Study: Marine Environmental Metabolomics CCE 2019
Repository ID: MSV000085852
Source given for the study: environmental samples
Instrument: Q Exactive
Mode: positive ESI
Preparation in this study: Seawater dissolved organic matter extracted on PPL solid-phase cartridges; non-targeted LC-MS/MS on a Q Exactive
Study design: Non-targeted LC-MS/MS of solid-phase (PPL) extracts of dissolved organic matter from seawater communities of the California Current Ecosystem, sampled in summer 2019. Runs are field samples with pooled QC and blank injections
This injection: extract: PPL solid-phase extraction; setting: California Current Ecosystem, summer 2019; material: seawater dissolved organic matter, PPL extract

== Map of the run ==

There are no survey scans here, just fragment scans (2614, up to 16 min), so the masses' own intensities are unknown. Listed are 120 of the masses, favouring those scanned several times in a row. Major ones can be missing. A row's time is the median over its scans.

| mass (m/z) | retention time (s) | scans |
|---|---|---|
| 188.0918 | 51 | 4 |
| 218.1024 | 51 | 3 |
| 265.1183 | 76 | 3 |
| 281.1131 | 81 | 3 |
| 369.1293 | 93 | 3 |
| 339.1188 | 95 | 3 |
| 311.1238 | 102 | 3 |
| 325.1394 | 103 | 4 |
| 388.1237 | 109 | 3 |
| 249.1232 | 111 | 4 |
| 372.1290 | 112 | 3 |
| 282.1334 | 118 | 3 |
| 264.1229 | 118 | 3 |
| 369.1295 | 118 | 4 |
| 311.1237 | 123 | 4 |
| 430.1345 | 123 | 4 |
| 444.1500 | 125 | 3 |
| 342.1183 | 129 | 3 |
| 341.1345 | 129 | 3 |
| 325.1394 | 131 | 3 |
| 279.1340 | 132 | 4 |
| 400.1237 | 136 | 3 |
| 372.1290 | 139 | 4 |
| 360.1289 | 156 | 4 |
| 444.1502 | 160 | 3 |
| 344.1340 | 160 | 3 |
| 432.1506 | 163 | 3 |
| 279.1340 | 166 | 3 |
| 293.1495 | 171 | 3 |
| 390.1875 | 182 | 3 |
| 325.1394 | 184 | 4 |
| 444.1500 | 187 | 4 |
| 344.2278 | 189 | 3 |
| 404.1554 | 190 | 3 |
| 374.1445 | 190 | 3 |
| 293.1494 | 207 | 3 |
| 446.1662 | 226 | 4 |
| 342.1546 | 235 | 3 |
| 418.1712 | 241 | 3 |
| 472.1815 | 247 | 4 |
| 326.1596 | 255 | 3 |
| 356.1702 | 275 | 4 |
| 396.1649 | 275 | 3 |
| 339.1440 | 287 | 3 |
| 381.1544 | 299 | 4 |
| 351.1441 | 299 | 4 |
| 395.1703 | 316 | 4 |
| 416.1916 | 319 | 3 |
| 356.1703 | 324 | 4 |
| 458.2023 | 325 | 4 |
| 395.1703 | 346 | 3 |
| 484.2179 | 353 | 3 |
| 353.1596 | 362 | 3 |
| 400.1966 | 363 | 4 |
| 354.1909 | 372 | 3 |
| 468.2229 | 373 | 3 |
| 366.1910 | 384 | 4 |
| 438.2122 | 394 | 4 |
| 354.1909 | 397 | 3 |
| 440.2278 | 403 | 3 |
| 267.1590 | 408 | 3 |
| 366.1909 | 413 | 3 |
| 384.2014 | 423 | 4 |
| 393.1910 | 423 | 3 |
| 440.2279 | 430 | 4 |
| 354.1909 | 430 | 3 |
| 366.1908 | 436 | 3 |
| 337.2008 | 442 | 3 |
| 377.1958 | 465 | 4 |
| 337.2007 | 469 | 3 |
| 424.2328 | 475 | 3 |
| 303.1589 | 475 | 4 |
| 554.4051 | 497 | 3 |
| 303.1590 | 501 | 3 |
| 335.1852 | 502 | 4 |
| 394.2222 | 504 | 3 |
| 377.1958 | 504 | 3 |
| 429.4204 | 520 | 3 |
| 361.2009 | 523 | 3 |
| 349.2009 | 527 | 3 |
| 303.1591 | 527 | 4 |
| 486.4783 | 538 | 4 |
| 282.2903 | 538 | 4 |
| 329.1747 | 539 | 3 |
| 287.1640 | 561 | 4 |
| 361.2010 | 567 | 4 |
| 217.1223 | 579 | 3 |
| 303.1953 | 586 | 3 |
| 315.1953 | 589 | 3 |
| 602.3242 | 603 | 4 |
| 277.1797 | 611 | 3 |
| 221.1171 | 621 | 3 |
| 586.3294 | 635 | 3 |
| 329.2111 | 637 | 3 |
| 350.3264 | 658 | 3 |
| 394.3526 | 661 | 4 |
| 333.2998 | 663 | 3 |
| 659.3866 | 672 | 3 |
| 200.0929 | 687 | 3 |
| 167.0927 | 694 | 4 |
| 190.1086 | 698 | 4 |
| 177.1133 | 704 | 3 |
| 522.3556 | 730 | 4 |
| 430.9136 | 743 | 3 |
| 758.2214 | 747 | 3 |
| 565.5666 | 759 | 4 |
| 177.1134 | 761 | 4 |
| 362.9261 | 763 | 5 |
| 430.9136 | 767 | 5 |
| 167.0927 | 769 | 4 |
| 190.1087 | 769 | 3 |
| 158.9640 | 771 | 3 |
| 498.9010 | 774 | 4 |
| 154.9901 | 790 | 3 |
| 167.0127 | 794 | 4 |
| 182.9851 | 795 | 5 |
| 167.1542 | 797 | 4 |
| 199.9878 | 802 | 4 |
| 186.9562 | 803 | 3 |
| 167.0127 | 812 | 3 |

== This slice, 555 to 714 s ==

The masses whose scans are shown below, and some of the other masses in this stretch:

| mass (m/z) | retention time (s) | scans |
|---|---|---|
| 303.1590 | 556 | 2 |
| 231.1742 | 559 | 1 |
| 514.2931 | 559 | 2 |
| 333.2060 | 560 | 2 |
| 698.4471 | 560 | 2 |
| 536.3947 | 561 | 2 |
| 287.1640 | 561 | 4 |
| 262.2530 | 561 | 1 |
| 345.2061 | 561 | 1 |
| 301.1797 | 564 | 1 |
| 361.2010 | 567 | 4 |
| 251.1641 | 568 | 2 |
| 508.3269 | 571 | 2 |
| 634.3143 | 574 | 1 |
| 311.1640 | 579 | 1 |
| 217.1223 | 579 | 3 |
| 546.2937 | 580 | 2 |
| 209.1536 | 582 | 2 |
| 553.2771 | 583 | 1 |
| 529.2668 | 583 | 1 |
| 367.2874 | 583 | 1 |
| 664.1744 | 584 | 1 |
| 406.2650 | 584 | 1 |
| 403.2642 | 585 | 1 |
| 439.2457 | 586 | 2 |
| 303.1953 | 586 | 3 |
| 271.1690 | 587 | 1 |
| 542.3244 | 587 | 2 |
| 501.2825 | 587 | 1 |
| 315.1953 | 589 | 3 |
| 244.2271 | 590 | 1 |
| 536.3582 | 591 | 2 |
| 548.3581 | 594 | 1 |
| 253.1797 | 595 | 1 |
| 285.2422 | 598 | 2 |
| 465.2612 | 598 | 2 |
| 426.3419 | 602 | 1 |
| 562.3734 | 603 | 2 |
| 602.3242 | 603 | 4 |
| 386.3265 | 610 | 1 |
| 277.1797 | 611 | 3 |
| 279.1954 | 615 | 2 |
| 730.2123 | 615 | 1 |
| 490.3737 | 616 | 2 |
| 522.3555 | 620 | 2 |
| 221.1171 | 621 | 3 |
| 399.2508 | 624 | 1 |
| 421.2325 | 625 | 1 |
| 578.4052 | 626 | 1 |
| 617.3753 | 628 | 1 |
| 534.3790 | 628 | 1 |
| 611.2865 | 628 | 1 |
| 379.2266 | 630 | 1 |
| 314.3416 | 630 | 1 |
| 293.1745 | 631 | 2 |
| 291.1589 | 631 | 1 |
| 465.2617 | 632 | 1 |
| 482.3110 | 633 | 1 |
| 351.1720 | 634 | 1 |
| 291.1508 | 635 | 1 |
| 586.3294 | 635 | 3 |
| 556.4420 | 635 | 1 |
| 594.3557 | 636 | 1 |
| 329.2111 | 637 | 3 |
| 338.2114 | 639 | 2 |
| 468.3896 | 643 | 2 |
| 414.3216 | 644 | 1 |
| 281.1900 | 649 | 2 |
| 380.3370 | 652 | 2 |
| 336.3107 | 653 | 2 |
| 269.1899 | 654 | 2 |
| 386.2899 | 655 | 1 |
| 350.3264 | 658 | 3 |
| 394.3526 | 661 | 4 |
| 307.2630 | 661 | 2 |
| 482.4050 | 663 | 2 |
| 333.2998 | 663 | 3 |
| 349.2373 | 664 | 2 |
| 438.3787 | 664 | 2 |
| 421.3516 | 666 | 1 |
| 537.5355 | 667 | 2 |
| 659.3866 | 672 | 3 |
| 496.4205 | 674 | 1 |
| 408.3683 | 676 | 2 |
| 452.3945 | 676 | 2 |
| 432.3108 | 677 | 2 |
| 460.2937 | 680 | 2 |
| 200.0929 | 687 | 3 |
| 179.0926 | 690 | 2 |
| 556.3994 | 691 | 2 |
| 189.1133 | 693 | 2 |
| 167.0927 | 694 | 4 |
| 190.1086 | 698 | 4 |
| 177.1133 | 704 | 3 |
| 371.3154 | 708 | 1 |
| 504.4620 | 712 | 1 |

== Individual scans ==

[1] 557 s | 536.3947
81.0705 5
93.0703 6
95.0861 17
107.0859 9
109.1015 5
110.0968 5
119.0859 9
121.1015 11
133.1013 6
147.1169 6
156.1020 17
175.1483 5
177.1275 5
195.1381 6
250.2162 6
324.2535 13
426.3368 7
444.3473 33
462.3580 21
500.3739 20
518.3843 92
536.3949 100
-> Composition C31H54NO6+; not identified further. (p = 1.00).
Assigned peaks: 536.3949 = C31H54NO6+ precursor; 518.3843 = C31H52NO5+ (loss of H2O); 500.3739 = C31H50NO4+ (loss of 2 H2O); 462.3580 = C28H48NO4+ (loss of C3H6O2); 444.3473 = C28H46NO3+ (loss of C3H8O3); 426.3368 = C28H44NO2+; 324.2535 = C19H34NO3+; 195.1381 = C12H19O2+; 177.1275 = C12H17O+; 175.1483 = C13H19+; 156.1020 = C8H14NO2+; 147.1169 = C11H15+; 121.1015 = C9H13+; 119.0859 = C9H11+; 110.0968 = C7H12N+; 109.1015 = C8H13+; 107.0859 = C8H11+; 95.0861 = C7H11+; 93.0703 = C7H9+; 81.0705 = C6H9+

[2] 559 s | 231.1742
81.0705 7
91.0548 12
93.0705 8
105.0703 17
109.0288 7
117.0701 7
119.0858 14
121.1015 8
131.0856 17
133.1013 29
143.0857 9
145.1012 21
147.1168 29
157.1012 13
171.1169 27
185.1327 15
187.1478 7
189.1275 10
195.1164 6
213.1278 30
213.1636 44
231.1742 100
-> Composition C16H23O+; not identified further. (p = 1.00).
Assigned peaks: 231.1742 = C16H23O+ precursor; 213.1636 = C16H21+ (loss of H2O); 189.1275 = C13H17O+ (loss of C3H6); 187.1478 = C14H19+ (loss of C2H4O); 185.1327 = C14H17+ (loss of C2H6O); 171.1169 = C13H15+ (loss of C3H8O); 157.1012 = C12H13+ (loss of C4H10O); 147.1168 = C11H15+ (loss of C5H8O); 143.0857 = C11H11+ (loss of C5H12O); 131.0856 = C10H11+; 121.1015 = C9H13+; 119.0858 = C9H11+; 117.0701 = C9H9+; 105.0703 = C8H9+; 93.0705 = C7H9+; 91.0548 = C7H7+; 81.0705 = C6H9+

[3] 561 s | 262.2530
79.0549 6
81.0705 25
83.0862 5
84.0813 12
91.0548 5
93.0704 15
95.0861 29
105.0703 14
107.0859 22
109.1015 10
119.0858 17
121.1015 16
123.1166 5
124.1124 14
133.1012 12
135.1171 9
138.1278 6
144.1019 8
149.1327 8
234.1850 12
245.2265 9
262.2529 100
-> Composition C18H32N+; not identified further. (p = 1.00).
Assigned peaks: 262.2529 = C18H32N+ precursor; 245.2265 = C18H29+ (loss of NH3); 149.1327 = C11H17+; 138.1278 = C9H16N+; 135.1171 = C10H15+; 124.1124 = C8H14N+; 123.1166 = C9H15+; 121.1015 = C9H13+; 119.0858 = C9H11+; 109.1015 = C8H13+; 107.0859 = C8H11+; 105.0703 = C8H9+; 95.0861 = C7H11+; 93.0704 = C7H9+; 91.0548 = C7H7+; 84.0813 = C5H10N+; 83.0862 = C6H11+; 81.0705 = C6H9+; 79.0549 = C6H7+

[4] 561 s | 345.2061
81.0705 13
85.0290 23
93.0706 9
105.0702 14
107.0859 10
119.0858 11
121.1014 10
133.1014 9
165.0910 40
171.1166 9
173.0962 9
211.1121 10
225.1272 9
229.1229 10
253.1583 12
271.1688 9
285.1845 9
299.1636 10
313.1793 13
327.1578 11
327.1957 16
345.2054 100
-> Composition C21H29O4+; not identified further. (p = 1.00).
Assigned peaks: 345.2054 = C21H29O4+ precursor; 327.1957 = C21H27O3+ (loss of H2O); 229.1229 = C15H17O2+; 225.1272 = C16H17O+; 211.1121 = C15H15O+; 173.0962 = C12H13O+; 171.1166 = C13H15+; 165.0910 = C10H13O2+; 121.1014 = C9H13+; 119.0858 = C9H11+; 107.0859 = C8H11+; 105.0702 = C8H9+; 93.0706 = C7H9+; 85.0290 = C4H5O2+; 81.0705 = C6H9+

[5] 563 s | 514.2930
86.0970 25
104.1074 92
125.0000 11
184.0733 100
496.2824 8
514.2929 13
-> [M+H]+ of LPC 18:5, C26H44NO7P (rule-based lipid annotation).
Assigned peaks: 514.2929 = C26H45NO7P+ precursor; 496.2824 = C26H43NO6P+ (loss of H2O); 184.0733 = C5H15NO4P+; 125.0000 = C2H6O4P+; 104.1074 = C5H14NO+; 86.0970 = C5H12N+

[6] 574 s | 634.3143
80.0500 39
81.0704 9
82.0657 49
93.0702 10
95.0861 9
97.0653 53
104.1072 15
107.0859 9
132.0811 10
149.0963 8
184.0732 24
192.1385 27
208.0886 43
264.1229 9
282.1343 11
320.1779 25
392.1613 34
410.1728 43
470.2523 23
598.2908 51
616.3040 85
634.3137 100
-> C33H41FN7O5+ fits the precursor's mass; [M+H]+ of C33H40FN7O5. Structure not assigned.
Assigned peaks: 634.3137 = C33H41FN7O5+ precursor; 616.3040 = C33H39FN7O4+ (loss of H2O); 598.2908 = C33H38N6O5+•; 392.1613 = C22H22N3O4+; 320.1779 = C17H23FN3O2+; 282.1343 = C14H20NO5+; 208.0886 = C10H11FN3O+; 192.1385 = C12H18NO+; 149.0963 = C10H13O+; 132.0811 = C9H10N+; 107.0859 = C8H11+; 104.1072 = C5H14NO+; 97.0653 = C6H9O+; 95.0861 = C7H11+; 93.0702 = C7H9+; 82.0657 = C5H8N+; 81.0704 = C6H9+

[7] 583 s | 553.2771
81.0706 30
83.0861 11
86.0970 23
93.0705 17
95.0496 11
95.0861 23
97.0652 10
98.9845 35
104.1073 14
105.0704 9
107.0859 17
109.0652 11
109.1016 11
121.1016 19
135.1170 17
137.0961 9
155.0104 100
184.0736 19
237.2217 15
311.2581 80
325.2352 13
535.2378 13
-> Fragments with one fitting formula: 137.0961 C9H13O+, 135.1170 C10H15+, 121.1016 C9H13+, 109.1016 C8H13+, 109.0652 C7H9O+, 107.0859 C8H11+, 105.0704 C8H9+, 104.1073 C5H14NO+, 97.0652 C6H9O+, 95.0861 C7H11+, 95.0496 C6H7O+, 93.0705 C7H9+, 86.0970 C5H12N+, 83.0861 C6H11+, 81.0706 C6H9+. No confident formula. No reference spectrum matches.

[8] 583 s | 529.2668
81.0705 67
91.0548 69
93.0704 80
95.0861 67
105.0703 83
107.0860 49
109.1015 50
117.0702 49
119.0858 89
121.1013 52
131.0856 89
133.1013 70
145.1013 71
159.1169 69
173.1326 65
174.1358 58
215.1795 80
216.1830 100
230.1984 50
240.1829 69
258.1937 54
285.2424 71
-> Composition C23H45O11S+; not identified further. This ion alone may not settle the call. (p = 0.96).
Assigned peaks: 285.2424 = C17H33O3+; 215.1795 = C16H23+; 173.1326 = C13H17+; 159.1169 = C12H15+; 131.0856 = C10H11+; 121.1013 = C9H13+; 119.0858 = C9H11+; 117.0702 = C9H9+; 109.1015 = C8H13+; 107.0860 = C8H11+; 105.0703 = C8H9+; 95.0861 = C7H11+; 93.0704 = C7H9+; 91.0548 = C7H7+; 81.0705 = C6H9+

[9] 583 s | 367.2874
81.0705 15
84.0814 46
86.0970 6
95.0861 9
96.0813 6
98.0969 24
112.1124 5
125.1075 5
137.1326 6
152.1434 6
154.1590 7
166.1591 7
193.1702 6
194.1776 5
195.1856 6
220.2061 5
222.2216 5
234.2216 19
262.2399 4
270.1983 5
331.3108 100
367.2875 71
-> Mass differences fit HCl to 331.3108. Fragments with one fitting formula: 166.1591 C11H20N+, 154.1590 C10H20N+, 152.1434 C10H18N+, 137.1326 C10H17+, 125.1075 C7H13N2+, 98.0969 C6H12N+, 96.0813 C6H10N+, 95.0861 C7H11+, 86.0970 C5H12N+, 84.0814 C5H10N+, 81.0705 C6H9+. Often a marker: 84.0814 (lysine or pipecolate immonium); isomers are possible. No confident formula. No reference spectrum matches.

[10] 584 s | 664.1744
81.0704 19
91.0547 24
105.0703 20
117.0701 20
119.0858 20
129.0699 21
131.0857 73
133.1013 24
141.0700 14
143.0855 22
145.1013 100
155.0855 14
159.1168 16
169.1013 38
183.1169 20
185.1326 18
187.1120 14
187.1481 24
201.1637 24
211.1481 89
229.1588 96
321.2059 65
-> Fragments with one fitting formula: 169.1013 C13H13+, 159.1168 C12H15+, 155.0855 C12H11+, 143.0855 C11H11+, 141.0700 C11H9+, 131.0857 C10H11+, 129.0699 C10H9+, 119.0858 C9H11+, 117.0701 C9H9+, 105.0703 C8H9+, 91.0547 C7H7+, 81.0704 C6H9+. Often a marker: 91.0547 (benzyl or tropylium); isomers are possible. No confident formula. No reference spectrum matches.

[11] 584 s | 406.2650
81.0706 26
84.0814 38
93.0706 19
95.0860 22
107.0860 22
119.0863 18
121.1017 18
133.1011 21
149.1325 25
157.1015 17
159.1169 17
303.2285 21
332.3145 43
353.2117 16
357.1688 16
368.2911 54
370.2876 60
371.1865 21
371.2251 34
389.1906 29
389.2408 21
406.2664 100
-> Mass differences fit NH3 to 389.2408. Fragments with one fitting formula: 159.1169 C12H15+, 157.1015 C12H13+, 149.1325 C11H17+, 121.1017 C9H13+, 119.0863 C9H11+, 107.0860 C8H11+, 95.0860 C7H11+, 93.0706 C7H9+, 84.0814 C5H10N+, 81.0706 C6H9+. Often a marker: 84.0814 (lysine or pipecolate immonium); isomers are possible. No confident formula. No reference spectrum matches.

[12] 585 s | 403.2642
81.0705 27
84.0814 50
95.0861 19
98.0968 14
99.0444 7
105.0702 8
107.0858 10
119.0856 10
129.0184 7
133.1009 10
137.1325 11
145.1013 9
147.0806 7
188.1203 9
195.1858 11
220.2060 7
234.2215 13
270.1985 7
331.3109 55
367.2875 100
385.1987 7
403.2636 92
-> Mass differences fit HCl to 367.2875. Fragments with one fitting formula: 137.1325 C10H17+, 129.0184 C5H5O4+, 119.0856 C9H11+, 107.0858 C8H11+, 105.0702 C8H9+, 99.0444 C5H7O2+, 98.0968 C6H12N+, 95.0861 C7H11+, 84.0814 C5H10N+, 81.0705 C6H9+. Often a marker: 84.0814 (lysine or pipecolate immonium); isomers are possible. No confident formula. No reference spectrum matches.

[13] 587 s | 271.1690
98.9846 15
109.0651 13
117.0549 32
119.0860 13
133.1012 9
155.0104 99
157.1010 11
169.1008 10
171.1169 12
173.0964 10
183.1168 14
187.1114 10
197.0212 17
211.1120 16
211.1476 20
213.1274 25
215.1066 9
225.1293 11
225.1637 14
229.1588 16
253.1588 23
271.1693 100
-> Best ion formula, uncertain: C18H23O2+.

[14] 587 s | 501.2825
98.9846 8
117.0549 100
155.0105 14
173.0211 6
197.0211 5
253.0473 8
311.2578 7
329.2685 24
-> A weak lead: LPG 16:0;O, C22H45O10P, [M+H]+. (p = 0.70).
Assigned peaks: 329.2685 = C19H37O4+; 253.0473 = C8H14O7P+; 197.0211 = C5H10O6P+; 173.0211 = C3H10O6P+; 155.0105 = C3H8O5P+; 117.0549 = C5H9O3+; 98.9846 = H4O4P+

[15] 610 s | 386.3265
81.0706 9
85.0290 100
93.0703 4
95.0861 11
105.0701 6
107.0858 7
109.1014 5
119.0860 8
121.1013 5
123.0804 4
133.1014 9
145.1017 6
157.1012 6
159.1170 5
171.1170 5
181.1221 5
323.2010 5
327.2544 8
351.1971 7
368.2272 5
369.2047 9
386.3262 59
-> [M+H]+ of CAR 15:0, C22H43NO4 (rule-based lipid annotation).
Assigned peaks: 386.3262 = C22H44NO4+ precursor; 327.2544 = C19H35O4+ (loss of C3H9N); 181.1221 = C11H17O2+; 171.1170 = C13H15+; 159.1170 = C12H15+; 157.1012 = C12H13+; 123.0804 = C8H11O+; 121.1013 = C9H13+; 119.0860 = C9H11+; 109.1014 = C8H13+; 107.0858 = C8H11+; 105.0701 = C8H9+; 95.0861 = C7H11+; 93.0703 = C7H9+; 85.0290 = C4H5O2+; 81.0706 = C6H9+

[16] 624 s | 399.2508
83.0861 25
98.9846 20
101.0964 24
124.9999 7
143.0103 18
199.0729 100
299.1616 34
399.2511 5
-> Tri(butoxyethyl)phosphate, CCCCOCCOP(=O)(OCCOCCCC)OCCOCCCC; C18H39O7P, [M+H]+. No standard was run. (p = 0.90).
Assigned peaks: 399.2511 = C18H40O7P+ precursor; 199.0729 = C6H16O5P+; 143.0103 = C2H8O5P+; 124.9999 = C2H6O4P+; 101.0964 = C6H13O+ (piece *CCOCCCC); 98.9846 = H4O4P+; 83.0861 = C6H11+
Candidates for C18H39O7P [M+H]+, with the chance of each: Tri(butoxyethyl)phosphate, CCCCOCCOP(=O)(OCCOCCCC)OCCOCCCC: 0.90; something else: 0.10

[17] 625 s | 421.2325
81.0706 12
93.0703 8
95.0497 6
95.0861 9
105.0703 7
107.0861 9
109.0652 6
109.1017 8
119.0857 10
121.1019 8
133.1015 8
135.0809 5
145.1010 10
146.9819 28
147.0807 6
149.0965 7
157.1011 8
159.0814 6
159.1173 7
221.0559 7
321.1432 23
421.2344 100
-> Elutes with scan 16, and the two masses fit one molecule, C18H39O7P, as [M+H]+ there and [M+Na]+ here. Likely Tri(butoxyethyl)phosphate, CCCCOCCOP(=O)(OCCOCCCC)OCCOCCCC (C18H39O7P, [M+Na]+). A better scan would help confirm this. (p = 0.74).
Assigned peaks: 421.2344 = C18H39NaO7P+ precursor; 221.0559 = C6H15NaO5P+; 159.1173 = C12H15+; 159.0814 = C11H11O+; 157.1011 = C12H13+; 149.0965 = C10H13O+; 147.0807 = C10H11O+; 146.9819 = C2H5NaO4P+; 135.0809 = C9H11O+; 121.1019 = C9H13+; 119.0857 = C9H11+; 109.1017 = C8H13+; 109.0652 = C7H9O+; 107.0861 = C8H11+; 105.0703 = C8H9+; 95.0861 = C7H11+; 95.0497 = C6H7O+; 93.0703 = C7H9+; 81.0706 = C6H9+
Candidates for C18H39O7P [M+Na]+, with the chance of each: Tri(butoxyethyl)phosphate, CCCCOCCOP(=O)(OCCOCCCC)OCCOCCCC: 0.74; tris[2-(2-methylpropoxy)ethyl] phosphate, CC(C)COCCOP(=O)(OCCOCC(C)C)OCCOCC(C)C: 0.06; something else: 0.20

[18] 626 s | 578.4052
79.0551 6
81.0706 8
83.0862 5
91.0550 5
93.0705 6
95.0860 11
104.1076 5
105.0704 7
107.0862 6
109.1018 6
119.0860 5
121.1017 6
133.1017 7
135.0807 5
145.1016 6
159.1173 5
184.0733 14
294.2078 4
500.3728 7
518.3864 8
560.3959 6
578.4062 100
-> Level 4: C33H55NO7 | [M+H]+.
Assigned peaks: 578.4062 = C33H56NO7+ precursor; 560.3959 = C33H54NO6+ (loss of H2O); 518.3864 = C31H52NO5+ (loss of C2H4O2); 294.2078 = C17H28NO3+; 159.1173 = C12H15+; 135.0807 = C9H11O+; 121.1017 = C9H13+; 119.0860 = C9H11+; 109.1018 = C8H13+; 107.0862 = C8H11+; 105.0704 = C8H9+; 104.1076 = C5H14NO+; 95.0860 = C7H11+; 93.0705 = C7H9+; 91.0550 = C7H7+; 83.0862 = C6H11+; 81.0706 = C6H9+; 79.0551 = C6H7+

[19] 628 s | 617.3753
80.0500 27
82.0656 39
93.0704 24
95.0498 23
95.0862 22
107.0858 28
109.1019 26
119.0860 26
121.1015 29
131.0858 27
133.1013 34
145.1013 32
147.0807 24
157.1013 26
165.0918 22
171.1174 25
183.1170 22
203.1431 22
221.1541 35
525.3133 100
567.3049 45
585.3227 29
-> Fragments with one fitting formula: 171.1174 C13H15+, 165.0918 C10H13O2+, 157.1013 C12H13+, 131.0858 C10H11+, 121.1015 C9H13+, 119.0860 C9H11+, 109.1019 C8H13+, 107.0858 C8H11+, 95.0862 C7H11+, 95.0498 C6H7O+, 93.0704 C7H9+, 82.0656 C5H8N+, 80.0500 C5H6N+. No confident formula. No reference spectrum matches.

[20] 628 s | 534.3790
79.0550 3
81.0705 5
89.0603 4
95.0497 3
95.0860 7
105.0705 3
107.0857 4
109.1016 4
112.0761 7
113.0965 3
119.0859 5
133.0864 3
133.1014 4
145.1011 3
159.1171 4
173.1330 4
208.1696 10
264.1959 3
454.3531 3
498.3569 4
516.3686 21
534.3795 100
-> Likely formula C31H51NO6 ([M+H]+, ion C31H52NO6+). (p = 0.84).
Assigned peaks: 534.3795 = C31H52NO6+ precursor; 516.3686 = C31H50NO5+ (loss of H2O); 454.3531 = C26H48NO5+ (loss of C5H4O); 264.1959 = C16H26NO2+; 208.1696 = C13H22NO+; 173.1330 = C13H17+; 159.1171 = C12H15+; 119.0859 = C9H11+; 113.0965 = C7H13O+; 112.0761 = C6H10NO+; 109.1016 = C8H13+; 107.0857 = C8H11+; 105.0705 = C8H9+; 95.0860 = C7H11+; 95.0497 = C6H7O+; 81.0705 = C6H9+; 79.0550 = C6H7+

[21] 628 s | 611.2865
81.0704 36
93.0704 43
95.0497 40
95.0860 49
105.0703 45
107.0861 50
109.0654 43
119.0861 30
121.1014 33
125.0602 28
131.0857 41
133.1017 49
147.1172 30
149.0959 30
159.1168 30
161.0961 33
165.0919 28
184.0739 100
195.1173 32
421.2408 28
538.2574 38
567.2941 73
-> Fragments with one fitting formula: 165.0919 C10H13O2+, 161.0961 C11H13O+, 159.1168 C12H15+, 147.1172 C11H15+, 131.0857 C10H11+, 125.0602 C7H9O2+, 121.1014 C9H13+, 119.0861 C9H11+, 109.0654 C7H9O+, 107.0861 C8H11+, 105.0703 C8H9+, 95.0860 C7H11+, 95.0497 C6H7O+, 93.0704 C7H9+, 81.0704 C6H9+. No confident formula. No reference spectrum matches.

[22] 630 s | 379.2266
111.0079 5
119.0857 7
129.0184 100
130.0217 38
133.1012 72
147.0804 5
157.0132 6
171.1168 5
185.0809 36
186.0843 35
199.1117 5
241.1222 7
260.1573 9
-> Best ion formula, uncertain: C25H31O3+. Some main peaks are unassigned, so the spectrum may be mixed.

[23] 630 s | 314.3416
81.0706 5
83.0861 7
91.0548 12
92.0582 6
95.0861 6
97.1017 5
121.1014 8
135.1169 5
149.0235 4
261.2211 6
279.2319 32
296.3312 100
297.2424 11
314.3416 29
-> Probably SPB 20:0;O, C20H43NO, as [M+H]+. (p = 0.75).
Assigned peaks: 314.3416 = C20H44NO+ precursor; 296.3312 = C20H42N+ (loss of H2O); 97.1017 = C7H13+; 95.0861 = C7H11+; 83.0861 = C6H11+; 81.0706 = C6H9+

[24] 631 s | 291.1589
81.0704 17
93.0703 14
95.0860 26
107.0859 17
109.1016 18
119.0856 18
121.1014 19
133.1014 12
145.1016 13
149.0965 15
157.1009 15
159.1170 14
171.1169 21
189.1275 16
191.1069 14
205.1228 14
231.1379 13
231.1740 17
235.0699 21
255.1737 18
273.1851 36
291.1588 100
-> Best ion formula, uncertain: C17H23O4+. (p = 0.88).
Assigned peaks: 291.1588 = C17H23O4+ precursor; 231.1379 = C15H19O2+ (loss of C2H4O2); 205.1228 = C13H17O2+ (loss of C4H6O2); 191.1069 = C12H15O2+; 189.1275 = C13H17O+; 171.1169 = C13H15+; 159.1170 = C12H15+; 157.1009 = C12H13+; 149.0965 = C10H13O+; 121.1014 = C9H13+; 119.0856 = C9H11+; 109.1016 = C8H13+; 107.0859 = C8H11+; 95.0860 = C7H11+; 93.0703 = C7H9+; 81.0704 = C6H9+

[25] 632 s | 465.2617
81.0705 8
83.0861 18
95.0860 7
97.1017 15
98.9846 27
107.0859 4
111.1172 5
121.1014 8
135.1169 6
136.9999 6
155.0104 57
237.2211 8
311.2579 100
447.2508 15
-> Best ion formula, uncertain: C22H42O8P+. (p = 0.81).
Assigned peaks: 447.2508 = C22H40O7P+ (loss of H2O); 237.2211 = C16H29O+; 155.0104 = C3H8O5P+; 136.9999 = C3H6O4P+; 135.1169 = C10H15+; 121.1014 = C9H13+; 111.1172 = C8H15+; 107.0859 = C8H11+; 98.9846 = H4O4P+; 97.1017 = C7H13+; 95.0860 = C7H11+; 83.0861 = C6H11+; 81.0705 = C6H9+

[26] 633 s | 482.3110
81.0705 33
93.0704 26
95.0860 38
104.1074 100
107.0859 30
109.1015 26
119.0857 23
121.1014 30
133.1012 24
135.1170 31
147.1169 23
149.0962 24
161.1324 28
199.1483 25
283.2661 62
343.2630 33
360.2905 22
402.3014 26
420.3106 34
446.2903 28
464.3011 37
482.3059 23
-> Best ion formula, uncertain: C26H44NO7+. (p = 0.61).
Assigned peaks: 464.3011 = C26H42NO6+ (loss of H2O); 446.2903 = C26H40NO5+ (loss of 2 H2O); 402.3014 = C25H40NO3+ (loss of CH4O4); 360.2905 = C23H38NO2+; 343.2630 = C23H35O2+; 199.1483 = C15H19+; 161.1324 = C12H17+; 149.0962 = C10H13O+; 147.1169 = C11H15+; 135.1170 = C10H15+; 121.1014 = C9H13+; 119.0857 = C9H11+; 109.1015 = C8H13+; 107.0859 = C8H11+; 104.1074 = C5H14NO+; 95.0860 = C7H11+; 93.0704 = C7H9+; 81.0705 = C6H9+

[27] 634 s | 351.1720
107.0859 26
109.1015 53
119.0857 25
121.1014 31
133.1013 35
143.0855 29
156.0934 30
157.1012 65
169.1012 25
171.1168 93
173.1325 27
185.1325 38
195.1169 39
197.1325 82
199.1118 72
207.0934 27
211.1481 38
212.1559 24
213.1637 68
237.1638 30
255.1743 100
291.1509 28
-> Mass differences fit C2H4O2 to 291.1509. Fragments with one fitting formula: 173.1325 C13H17+, 171.1168 C13H15+, 169.1012 C13H13+, 157.1012 C12H13+, 143.0855 C11H11+, 121.1014 C9H13+, 119.0857 C9H11+, 109.1015 C8H13+, 107.0859 C8H11+. Candidate ion formulas, none certain: C19H28O4P+, score 0.35. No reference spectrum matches.

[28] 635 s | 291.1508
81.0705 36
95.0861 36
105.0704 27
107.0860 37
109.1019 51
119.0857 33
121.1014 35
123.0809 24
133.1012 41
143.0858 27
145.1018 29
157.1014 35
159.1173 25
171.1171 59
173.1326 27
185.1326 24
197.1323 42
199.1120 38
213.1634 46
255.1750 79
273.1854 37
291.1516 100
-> Mass differences fit HCl to 255.1750. Fragments with one fitting formula: 173.1326 C13H17+, 171.1171 C13H15+, 159.1173 C12H15+, 157.1014 C12H13+, 143.0858 C11H11+, 123.0809 C8H11O+, 121.1014 C9H13+, 119.0857 C9H11+, 109.1019 C8H13+, 107.0860 C8H11+, 105.0704 C8H9+, 95.0861 C7H11+, 81.0705 C6H9+. Candidate ion formulas, none certain: C18H24ClO+, score 0.40. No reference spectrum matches.

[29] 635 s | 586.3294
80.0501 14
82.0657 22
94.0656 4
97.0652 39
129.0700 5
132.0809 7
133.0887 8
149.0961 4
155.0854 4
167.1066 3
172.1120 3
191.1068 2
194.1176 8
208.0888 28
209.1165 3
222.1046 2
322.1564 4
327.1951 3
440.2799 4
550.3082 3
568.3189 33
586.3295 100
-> Fragments with one fitting formula: 149.0961 C10H13O+, 132.0809 C9H10N+, 129.0700 C10H9+, 97.0652 C6H9O+, 94.0656 C6H8N+, 82.0657 C5H8N+, 80.0501 C5H6N+. No confident formula. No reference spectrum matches.

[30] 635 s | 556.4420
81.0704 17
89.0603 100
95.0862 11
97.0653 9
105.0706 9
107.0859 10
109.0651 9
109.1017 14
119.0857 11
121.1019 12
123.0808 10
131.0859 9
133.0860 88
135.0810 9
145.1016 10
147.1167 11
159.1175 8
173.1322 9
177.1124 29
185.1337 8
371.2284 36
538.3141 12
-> Likely formula C28H58O9 ([M+NH4]+, ion C28H62NO9+). (p = 0.90). Class: Organooxygen compounds.
Assigned peaks: 371.2284 = C16H35O9+; 185.1337 = C14H17+; 177.1124 = C8H17O4+; 173.1322 = C13H17+; 159.1175 = C12H15+; 147.1167 = C11H15+; 135.0810 = C9H11O+; 131.0859 = C10H11+; 123.0808 = C8H11O+; 121.1019 = C9H13+; 119.0857 = C9H11+; 109.1017 = C8H13+; 109.0651 = C7H9O+; 107.0859 = C8H11+; 105.0706 = C8H9+; 97.0653 = C6H9O+; 95.0862 = C7H11+; 89.0603 = C4H9O2+; 81.0704 = C6H9+
Candidates for C28H58O9 [M+NH4]+, with the chance of each: Octaethylene glycol monododecyl ether, CCCCCCCCCCCCOCCOCCOCCOCCOCCOCCOCCOCCO: 0.50; something else: 0.50

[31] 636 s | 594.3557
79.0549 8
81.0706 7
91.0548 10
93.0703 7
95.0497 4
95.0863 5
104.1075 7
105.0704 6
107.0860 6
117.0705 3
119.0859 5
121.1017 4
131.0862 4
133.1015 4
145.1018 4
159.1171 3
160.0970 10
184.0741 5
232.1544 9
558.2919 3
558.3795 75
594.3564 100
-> Fragments with one fitting formula: 160.0970 C7H14NO3+, 131.0862 C10H11+, 119.0859 C9H11+, 107.0860 C8H11+, 105.0704 C8H9+, 104.1075 C5H14NO+, 95.0863 C7H11+, 95.0497 C6H7O+, 93.0703 C7H9+, 91.0548 C7H7+, 81.0706 C6H9+, 79.0549 C6H7+. No confident formula. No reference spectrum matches.

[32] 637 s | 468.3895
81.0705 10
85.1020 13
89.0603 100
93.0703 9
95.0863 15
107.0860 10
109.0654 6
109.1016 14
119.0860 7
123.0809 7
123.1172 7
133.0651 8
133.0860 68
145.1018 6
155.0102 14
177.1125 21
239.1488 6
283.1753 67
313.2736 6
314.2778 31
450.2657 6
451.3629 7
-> Likely formula C24H50O7 ([M+NH4]+, ion C24H54NO7+). (p = 0.76).
Assigned peaks: 451.3629 = C24H51O7+ (loss of NH3); 283.1753 = C12H27O7+; 239.1488 = C10H23O6+; 133.0651 = C9H9O+; 123.1172 = C9H15+; 123.0809 = C8H11O+; 119.0860 = C9H11+; 109.1016 = C8H13+; 109.0654 = C7H9O+; 107.0860 = C8H11+; 95.0863 = C7H11+; 93.0703 = C7H9+; 85.1020 = C6H13+; 81.0705 = C6H9+
Candidates for C24H50O7 [M+NH4]+, with the chance of each: Hexaethylene glycol monododecyl ether, CCCCCCCCCCCCOCCOCCOCCOCCOCCOCCO: 0.38; CCCCCCCCCCC(C)OCCOCCOCCOCCOCCOCCO (in silico): 0.05; something else: 0.57

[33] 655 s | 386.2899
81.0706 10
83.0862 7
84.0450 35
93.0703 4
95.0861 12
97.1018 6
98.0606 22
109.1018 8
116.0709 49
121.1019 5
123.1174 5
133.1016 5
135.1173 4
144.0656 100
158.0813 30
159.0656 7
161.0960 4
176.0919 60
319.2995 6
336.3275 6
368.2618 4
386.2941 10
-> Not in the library, but it fragments like aminoadipic-acid-C14:0 (CCCCCCCCCCCCCC(=O)NC(CCCC(=O)O)C(=O)O) offset by +14.0157 = +CH2. Likely C21H39NO5, observed as [M+H]+. Reads as one more CH2 (methylated form or homolog). Treat the relationship as a lead only.
Assigned peaks: 386.2941 = C21H40NO5+ precursor; 176.0919 = C7H14NO4+; 159.0656 = C7H11O4+; 158.0813 = C7H12NO3+; 144.0656 = C6H10NO3+; 123.1174 = C9H15+; 116.0709 = C5H10NO2+; 109.1018 = C8H13+; 98.0606 = C5H8NO+; 97.1018 = C7H13+; 95.0861 = C7H11+; 84.0450 = C4H6NO+; 83.0862 = C6H11+; 81.0706 = C6H9+

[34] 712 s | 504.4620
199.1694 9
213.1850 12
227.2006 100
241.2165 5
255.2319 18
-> Best ion formula, uncertain: C29H62NO5+. (p = 0.59).
Assigned peaks: 255.2319 = C16H31O2+; 241.2165 = C15H29O2+; 227.2006 = C14H27O2+; 213.1850 = C13H25O2+; 199.1694 = C12H23O2+

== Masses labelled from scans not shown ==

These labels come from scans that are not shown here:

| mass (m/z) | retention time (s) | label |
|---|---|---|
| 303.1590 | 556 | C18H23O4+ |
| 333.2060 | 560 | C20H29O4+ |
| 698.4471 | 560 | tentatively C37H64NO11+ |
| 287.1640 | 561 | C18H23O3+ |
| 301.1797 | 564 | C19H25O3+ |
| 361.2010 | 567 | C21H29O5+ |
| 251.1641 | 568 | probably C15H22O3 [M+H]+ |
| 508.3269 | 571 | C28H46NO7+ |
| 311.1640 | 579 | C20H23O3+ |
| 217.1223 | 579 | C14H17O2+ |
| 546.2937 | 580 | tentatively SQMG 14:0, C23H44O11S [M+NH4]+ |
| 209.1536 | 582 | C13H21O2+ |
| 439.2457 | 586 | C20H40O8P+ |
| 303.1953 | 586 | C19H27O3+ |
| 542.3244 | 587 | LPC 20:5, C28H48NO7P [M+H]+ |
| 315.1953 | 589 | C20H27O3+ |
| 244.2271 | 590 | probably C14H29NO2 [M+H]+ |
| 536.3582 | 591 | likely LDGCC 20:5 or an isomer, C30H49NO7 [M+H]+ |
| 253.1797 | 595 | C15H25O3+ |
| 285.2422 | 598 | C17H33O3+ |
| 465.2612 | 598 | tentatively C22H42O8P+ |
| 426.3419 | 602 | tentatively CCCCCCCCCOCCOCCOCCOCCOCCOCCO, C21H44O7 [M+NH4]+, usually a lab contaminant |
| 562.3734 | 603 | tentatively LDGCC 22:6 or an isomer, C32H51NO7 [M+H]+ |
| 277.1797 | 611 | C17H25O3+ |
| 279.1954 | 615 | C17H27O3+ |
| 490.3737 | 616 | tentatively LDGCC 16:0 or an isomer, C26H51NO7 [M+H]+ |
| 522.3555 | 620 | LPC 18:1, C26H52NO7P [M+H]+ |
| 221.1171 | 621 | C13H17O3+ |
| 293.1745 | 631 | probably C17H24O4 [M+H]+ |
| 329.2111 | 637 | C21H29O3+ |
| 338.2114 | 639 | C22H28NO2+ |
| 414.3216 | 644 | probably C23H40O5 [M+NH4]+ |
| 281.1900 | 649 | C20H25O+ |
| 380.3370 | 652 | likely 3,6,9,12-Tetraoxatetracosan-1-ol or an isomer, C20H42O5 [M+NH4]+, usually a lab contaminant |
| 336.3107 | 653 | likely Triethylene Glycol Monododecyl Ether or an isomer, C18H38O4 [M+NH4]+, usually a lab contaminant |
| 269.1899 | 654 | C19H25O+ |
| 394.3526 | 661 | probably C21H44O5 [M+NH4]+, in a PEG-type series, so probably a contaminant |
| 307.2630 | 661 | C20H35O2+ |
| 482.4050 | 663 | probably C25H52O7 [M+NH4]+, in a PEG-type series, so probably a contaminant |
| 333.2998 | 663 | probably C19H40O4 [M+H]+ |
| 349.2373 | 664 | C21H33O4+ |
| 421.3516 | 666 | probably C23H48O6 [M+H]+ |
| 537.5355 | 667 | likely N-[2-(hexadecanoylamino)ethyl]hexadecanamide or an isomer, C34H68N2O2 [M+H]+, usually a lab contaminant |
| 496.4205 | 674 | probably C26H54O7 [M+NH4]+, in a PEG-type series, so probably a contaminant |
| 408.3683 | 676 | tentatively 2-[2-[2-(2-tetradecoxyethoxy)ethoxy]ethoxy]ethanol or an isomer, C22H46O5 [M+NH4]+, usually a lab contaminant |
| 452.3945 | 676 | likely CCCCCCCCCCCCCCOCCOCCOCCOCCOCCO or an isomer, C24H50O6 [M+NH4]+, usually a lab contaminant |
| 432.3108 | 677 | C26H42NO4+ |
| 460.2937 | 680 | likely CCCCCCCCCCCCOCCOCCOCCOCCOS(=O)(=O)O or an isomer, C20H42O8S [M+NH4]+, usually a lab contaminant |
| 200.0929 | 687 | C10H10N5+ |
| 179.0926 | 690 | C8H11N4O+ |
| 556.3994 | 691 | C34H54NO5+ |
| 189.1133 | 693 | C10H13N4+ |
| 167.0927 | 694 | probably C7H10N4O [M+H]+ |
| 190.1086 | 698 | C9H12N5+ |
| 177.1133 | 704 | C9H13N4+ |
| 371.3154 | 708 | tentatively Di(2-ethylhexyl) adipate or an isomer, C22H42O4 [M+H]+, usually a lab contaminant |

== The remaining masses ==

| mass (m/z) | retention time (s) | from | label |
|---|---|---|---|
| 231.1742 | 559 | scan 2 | C16H23O+ |
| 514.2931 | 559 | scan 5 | LPC 18:5, C26H44NO7P [M+H]+ |
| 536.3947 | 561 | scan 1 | C31H54NO6+ |
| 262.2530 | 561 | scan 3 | C18H32N+ |
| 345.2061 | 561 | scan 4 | C21H29O4+ |
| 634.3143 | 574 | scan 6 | probably C33H40FN7O5 [M+H]+ |
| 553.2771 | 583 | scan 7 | unknown |
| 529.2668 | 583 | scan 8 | probably C23H45O11S+ |
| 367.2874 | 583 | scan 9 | unknown |
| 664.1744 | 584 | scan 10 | unknown |
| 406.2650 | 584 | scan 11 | unknown |
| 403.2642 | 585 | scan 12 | unknown |
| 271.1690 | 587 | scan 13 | tentatively C18H23O2+ |
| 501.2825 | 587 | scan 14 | tentatively LPG 16:0;O, C22H45O10P [M+H]+ |
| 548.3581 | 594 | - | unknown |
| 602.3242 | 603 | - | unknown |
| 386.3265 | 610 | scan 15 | CAR 15:0, C22H43NO4 [M+H]+ |
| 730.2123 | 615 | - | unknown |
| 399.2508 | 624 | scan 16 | Tri(butoxyethyl)phosphate, C18H39O7P [M+H]+, usually a lab contaminant |
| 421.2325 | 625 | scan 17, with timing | probably [M+Na]+ of the molecule that gives 399.2508 (Tri(butoxyethyl)phosphate), usually a lab contaminant |
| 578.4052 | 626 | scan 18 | probably C33H55NO7 [M+H]+ |
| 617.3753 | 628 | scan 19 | unknown |
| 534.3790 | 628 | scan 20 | probably C31H51NO6 [M+H]+ |
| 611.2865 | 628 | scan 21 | unknown |
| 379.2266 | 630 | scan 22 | tentatively C25H31O3+ (the spectrum may be mixed) |
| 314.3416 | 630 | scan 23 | likely SPB 20:0;O, C20H43NO [M+H]+ |
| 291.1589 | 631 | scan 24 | tentatively C17H23O4+ |
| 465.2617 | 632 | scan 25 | tentatively C22H42O8P+ |
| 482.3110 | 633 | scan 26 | tentatively C26H44NO7+ |
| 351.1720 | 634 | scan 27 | unknown |
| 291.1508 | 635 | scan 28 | unknown |
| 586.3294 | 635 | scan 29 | unknown |
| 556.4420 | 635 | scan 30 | probably C28H58O9 [M+NH4]+, in a PEG-type series, so probably a contaminant |
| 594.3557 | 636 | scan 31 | unknown |
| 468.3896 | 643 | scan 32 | probably C24H50O7 [M+NH4]+, in a PEG-type series, so probably a contaminant |
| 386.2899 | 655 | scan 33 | probably C21H39NO5 [M+H]+ |
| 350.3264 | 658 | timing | probably [M+NH4]+ of the molecule that gives 333.2998 (C19H40O4) |
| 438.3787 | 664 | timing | probably [M+NH4]+ of the molecule that gives 421.3516 (C23H48O6) |
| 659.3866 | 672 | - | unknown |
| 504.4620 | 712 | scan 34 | tentatively C29H62NO5+ |

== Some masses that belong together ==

- At 624 s, 2 masses probably come from one molecule, Tri(butoxyethyl)phosphate (C18H39O7P), usually a lab contaminant: 399.2508 [M+H]+ and 421.2325 [M+Na]+.
- At 663 s, 2 masses probably come from one molecule, C19H40O4: 333.2998 [M+H]+ and 350.3264 [M+NH4]+.
- At 666 s, 2 masses probably come from one molecule, C23H48O6: 421.3516 [M+H]+ and 438.3787 [M+NH4]+.